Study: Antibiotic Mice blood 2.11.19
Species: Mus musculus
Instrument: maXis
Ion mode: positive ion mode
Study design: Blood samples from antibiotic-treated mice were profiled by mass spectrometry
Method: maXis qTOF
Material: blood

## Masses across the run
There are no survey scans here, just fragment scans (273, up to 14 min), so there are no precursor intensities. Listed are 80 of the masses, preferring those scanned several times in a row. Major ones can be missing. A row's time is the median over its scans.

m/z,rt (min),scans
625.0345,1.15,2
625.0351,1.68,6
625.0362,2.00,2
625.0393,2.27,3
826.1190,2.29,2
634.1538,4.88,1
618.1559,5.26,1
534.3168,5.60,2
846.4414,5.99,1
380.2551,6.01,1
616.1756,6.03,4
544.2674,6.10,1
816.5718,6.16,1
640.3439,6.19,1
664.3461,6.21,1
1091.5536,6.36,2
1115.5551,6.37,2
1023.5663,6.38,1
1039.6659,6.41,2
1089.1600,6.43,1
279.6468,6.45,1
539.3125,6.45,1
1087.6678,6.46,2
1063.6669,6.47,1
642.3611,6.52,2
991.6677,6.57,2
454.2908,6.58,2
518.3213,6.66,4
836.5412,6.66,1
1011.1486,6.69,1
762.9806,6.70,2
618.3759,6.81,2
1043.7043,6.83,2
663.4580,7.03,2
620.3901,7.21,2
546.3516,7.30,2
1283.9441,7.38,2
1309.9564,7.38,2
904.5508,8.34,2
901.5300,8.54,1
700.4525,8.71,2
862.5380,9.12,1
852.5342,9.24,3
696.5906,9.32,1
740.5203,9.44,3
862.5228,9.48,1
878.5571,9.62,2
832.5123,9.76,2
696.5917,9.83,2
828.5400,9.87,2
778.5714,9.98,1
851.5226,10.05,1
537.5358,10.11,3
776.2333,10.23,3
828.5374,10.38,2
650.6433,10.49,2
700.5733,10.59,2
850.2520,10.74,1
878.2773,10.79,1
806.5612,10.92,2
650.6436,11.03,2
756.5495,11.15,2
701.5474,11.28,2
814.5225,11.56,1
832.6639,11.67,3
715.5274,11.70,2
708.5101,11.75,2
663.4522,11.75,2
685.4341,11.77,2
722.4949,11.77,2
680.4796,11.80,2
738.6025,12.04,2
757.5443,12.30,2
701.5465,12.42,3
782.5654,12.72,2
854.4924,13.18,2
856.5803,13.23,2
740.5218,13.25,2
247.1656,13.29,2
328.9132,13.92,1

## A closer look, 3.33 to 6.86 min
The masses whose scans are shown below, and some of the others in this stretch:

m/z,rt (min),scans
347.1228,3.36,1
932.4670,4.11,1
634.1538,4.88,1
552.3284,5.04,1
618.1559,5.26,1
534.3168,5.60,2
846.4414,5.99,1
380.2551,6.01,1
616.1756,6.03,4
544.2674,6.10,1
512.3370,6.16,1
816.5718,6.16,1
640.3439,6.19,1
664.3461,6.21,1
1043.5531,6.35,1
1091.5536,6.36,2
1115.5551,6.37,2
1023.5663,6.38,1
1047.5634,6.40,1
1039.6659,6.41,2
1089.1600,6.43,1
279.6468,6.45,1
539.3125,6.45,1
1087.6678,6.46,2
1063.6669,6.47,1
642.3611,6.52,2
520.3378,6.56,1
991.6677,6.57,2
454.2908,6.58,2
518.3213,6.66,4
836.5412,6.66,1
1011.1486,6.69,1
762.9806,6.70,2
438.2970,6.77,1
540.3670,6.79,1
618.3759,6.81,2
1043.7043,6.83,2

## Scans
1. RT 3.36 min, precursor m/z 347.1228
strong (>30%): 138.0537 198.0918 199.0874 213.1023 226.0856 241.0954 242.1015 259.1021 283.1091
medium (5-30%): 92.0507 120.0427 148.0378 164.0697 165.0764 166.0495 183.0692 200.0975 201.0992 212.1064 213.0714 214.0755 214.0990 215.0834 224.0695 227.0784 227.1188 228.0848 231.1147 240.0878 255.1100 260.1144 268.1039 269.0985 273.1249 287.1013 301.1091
Ion formula probably C17H19N2O6+.
Peak assignments: 287.1013 C15H15N2O4+ (loss of C2H4O2); 283.1091 C16H15N2O3+ (loss of CH2O2 + H2O); 273.1249 C15H17N2O3+ (loss of C2H2O3); 241.0954 C14H13N2O2+; 240.0878 C11H14NO5+; 228.0848 C10H14NO5+; 227.1188 C14H15N2O+; 226.0856 C14H12NO2+; 224.0695 C14H10NO2+; 213.1023 C13H13N2O+; 212.1064 C14H14NO+; 199.0874 C12H11N2O+; 198.0918 C13H12NO+; 166.0495 C8H8NO3+; 165.0764 C6H13O5+; 164.0697 C9H10NO2+; 148.0378 C8H6NO2+; 138.0537 C7H8NO2+; 120.0427 C7H6NO+
Chance of each structure for C17H18N2O6 [M+H]+: COC(=O)C1=C(C)NC(C)=C(C(=O)OC)C1c1ccc([N+](=O)[O-])cc1 10%; Cc1ccc(C)c(C2NC(CC(=O)O)(C(=O)O)C3C(=O)NC(=O)C23)c1 8%; something else 82%

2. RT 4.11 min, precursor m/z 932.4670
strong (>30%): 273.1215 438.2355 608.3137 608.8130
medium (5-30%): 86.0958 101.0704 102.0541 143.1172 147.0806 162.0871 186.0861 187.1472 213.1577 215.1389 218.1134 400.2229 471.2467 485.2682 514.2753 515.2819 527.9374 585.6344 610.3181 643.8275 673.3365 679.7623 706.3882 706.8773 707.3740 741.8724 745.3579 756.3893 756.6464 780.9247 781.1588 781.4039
Fragments with one fitting formula: 102.0541 C4H8NO2+, 101.0704 C4H9N2O+, 86.0958 C5H12N+. Often a marker: 86.0958 (leucine or isoleucine immonium); isomers are possible.

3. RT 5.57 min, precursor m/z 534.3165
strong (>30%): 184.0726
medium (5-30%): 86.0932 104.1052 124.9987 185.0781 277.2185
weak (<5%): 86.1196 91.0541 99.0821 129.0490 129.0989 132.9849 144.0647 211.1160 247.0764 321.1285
Ion formula probably C26H49NO8P+. This scan alone may not settle the call.
Peak assignments: 124.9987 C2H6O4P+

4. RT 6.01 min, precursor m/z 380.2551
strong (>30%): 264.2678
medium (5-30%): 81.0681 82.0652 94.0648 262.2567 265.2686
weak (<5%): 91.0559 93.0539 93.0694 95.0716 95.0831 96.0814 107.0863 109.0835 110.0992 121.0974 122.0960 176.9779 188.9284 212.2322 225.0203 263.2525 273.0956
Composition C18H39NO5P+; not identified further. This scan alone may not settle the call.

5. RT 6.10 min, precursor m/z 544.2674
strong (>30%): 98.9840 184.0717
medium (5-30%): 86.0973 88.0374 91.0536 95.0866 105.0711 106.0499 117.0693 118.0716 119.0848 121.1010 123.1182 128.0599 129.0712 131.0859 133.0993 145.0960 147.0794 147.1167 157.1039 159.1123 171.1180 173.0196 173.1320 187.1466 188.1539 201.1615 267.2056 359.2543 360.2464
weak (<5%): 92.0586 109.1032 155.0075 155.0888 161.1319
Tentatively the lipid LPS 20:5 (C26H42NO9P, [M+H]+).
Peak assignments: 359.2543 C23H35O3+; 267.2056 C13H32O3P+; 187.1466 C14H19+; 173.1320 C13H17+; 173.0196 C3H10O6P+; 161.1319 C12H17+; 147.1167 C11H15+; 147.0794 C10H11O+; 131.0859 C10H11+; 121.1010 C9H13+; 119.0848 C9H11+; 117.0693 C9H9+; 106.0499 C3H8NO3+; 98.9840 H4O4P+; 95.0866 C7H11+; 91.0536 C7H7+; 86.0973 C5H12N+

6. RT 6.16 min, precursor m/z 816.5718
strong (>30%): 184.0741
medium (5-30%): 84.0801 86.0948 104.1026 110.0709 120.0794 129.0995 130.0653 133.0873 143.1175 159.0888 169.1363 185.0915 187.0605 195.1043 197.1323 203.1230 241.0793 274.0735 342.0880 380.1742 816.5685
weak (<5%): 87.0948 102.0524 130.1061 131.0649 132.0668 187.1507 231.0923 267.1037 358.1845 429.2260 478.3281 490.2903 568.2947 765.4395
Tentatively the lipid PC 36:3;O2 (C44H82NO10P, [M+H]+).
Peak assignments: 816.5685 C44H83NO10P+ precursor; 490.2903 C24H45NO7P+; 478.3281 C24H49NO6P+; 358.1845 C17H28NO7+; 197.1323 C15H17+; 187.0605 C8H11O5+; 130.0653 C9H8N+; 120.0794 C8H10N+; 84.0801 C5H10N+

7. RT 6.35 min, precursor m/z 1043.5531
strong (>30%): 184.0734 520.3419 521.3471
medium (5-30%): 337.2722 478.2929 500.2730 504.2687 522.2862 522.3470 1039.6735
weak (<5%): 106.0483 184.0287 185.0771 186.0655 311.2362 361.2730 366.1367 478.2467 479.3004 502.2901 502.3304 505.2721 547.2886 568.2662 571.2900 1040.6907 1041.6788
Ion formula probably C48H89N2O18P2+. This ion alone may not settle the call. Some main peaks are unassigned, so the spectrum may be mixed.

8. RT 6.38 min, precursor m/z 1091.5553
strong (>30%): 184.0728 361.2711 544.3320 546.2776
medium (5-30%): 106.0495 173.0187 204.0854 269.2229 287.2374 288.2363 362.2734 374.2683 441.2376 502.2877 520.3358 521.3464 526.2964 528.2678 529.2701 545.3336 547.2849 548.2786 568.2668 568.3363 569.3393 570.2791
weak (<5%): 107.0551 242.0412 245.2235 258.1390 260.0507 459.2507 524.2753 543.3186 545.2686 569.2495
Ion formula probably C52H89N2O18P2+. This ion alone may not settle the call. Some main peaks are unassigned, so the spectrum may be mixed.

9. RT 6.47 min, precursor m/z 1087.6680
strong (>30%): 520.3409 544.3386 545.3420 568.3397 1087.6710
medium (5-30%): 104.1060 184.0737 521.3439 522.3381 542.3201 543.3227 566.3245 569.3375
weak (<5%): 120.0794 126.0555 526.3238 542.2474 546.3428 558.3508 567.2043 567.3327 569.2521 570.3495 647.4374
Ion formula probably C56H101N2O14P2+. This ion alone may not settle the call. Some main peaks are unassigned, so the spectrum may be mixed.

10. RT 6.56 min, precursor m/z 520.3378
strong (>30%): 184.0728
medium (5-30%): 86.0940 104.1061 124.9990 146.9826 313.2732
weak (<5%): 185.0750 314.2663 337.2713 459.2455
Tentatively the lipid LPC 18:2 (C26H50NO7P, [M+H]+).
Peak assignments: 314.2663 C18H36NO3+; 313.2732 C19H37O3+; 146.9826 C4H4O4P+; 124.9990 C2H6O4P+; 104.1061 C5H14NO+

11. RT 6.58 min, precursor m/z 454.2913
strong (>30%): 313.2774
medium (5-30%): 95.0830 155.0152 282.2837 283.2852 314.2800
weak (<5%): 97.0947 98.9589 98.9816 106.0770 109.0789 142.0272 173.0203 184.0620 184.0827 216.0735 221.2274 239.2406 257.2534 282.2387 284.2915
Composition C21H45NO7P+; not identified further. This scan alone may not settle the call. Some main peaks are unassigned, so the spectrum may be mixed.

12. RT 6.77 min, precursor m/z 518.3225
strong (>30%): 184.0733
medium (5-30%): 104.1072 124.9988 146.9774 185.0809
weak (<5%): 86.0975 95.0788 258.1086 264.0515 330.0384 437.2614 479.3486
C26H49NO7P+; most likely C26H48NO7P as [M+H]+. No structure assigned. Likely class: Glycerophospholipids.
Peak assignments: 185.0809 C9H13O4+; 124.9988 C2H6O4P+; 104.1072 C5H14NO+

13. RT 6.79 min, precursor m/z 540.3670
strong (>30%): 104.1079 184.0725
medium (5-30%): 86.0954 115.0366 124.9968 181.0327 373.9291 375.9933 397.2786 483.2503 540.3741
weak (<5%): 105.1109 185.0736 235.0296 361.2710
C26H55NO8P+; most likely C26H54NO8P as [M+H]+. No structure assigned. Likely class: Glycerophospholipids.
Peak assignments: 361.2710 C23H37O3+; 104.1079 C5H14NO+; 86.0954 C5H12N+

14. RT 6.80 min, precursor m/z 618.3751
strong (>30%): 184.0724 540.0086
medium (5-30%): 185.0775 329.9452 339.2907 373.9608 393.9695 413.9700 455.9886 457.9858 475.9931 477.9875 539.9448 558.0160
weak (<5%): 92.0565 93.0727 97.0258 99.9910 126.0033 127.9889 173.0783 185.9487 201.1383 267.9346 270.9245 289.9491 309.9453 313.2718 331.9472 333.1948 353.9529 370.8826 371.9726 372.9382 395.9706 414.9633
Ion formula probably C31H57NO9P+.

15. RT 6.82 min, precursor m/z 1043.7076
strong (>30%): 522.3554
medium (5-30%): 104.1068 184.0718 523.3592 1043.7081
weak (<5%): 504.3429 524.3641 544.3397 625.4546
Composition C52H105N2O14P2+; not identified further. Some main peaks are unassigned, so the spectrum may be mixed.

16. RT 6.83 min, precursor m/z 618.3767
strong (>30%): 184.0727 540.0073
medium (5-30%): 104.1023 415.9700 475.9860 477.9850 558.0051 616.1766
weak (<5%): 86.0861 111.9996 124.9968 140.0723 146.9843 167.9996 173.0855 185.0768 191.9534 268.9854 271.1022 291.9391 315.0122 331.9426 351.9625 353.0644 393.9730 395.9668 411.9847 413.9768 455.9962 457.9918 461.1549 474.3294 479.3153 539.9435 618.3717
Ion formula probably C31H57NO9P+. Likely class: Glycerophospholipids.

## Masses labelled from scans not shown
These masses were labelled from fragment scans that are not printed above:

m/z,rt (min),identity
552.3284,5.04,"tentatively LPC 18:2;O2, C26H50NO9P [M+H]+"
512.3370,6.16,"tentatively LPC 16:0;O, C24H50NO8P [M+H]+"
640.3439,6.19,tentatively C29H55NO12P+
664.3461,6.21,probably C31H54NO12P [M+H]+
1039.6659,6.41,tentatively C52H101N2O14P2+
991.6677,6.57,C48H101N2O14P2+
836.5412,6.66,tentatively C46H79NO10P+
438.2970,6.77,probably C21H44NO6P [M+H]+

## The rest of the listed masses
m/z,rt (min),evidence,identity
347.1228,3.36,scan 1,tentatively C17H19N2O6+
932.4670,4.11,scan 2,unknown
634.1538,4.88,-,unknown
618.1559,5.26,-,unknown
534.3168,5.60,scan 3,tentatively C26H49NO8P+
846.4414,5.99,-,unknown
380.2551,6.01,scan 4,probably C18H39NO5P+
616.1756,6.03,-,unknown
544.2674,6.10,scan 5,"tentatively LPS 20:5, C26H42NO9P [M+H]+"
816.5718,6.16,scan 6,"tentatively PC 36:3;O2, C44H82NO10P [M+H]+"
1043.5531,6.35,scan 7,tentatively C48H89N2O18P2+ (the spectrum may be mixed)
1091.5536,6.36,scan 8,tentatively C52H89N2O18P2+ (the spectrum may be mixed)
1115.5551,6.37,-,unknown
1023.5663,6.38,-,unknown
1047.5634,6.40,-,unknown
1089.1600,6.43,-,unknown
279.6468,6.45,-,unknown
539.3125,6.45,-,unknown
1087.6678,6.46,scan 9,tentatively C56H101N2O14P2+ (the spectrum may be mixed)
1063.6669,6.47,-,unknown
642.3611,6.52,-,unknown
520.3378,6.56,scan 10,"tentatively LPC 18:2, C26H50NO7P [M+H]+"
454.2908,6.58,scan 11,probably C21H45NO7P+ (the spectrum may be mixed)
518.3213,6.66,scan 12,probably C26H48NO7P [M+H]+
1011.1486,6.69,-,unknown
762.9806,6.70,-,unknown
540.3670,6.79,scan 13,probably C26H54NO8P [M+H]+
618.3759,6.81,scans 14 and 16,tentatively C31H57NO9P+
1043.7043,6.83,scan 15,probably C52H105N2O14P2+ (the spectrum may be mixed)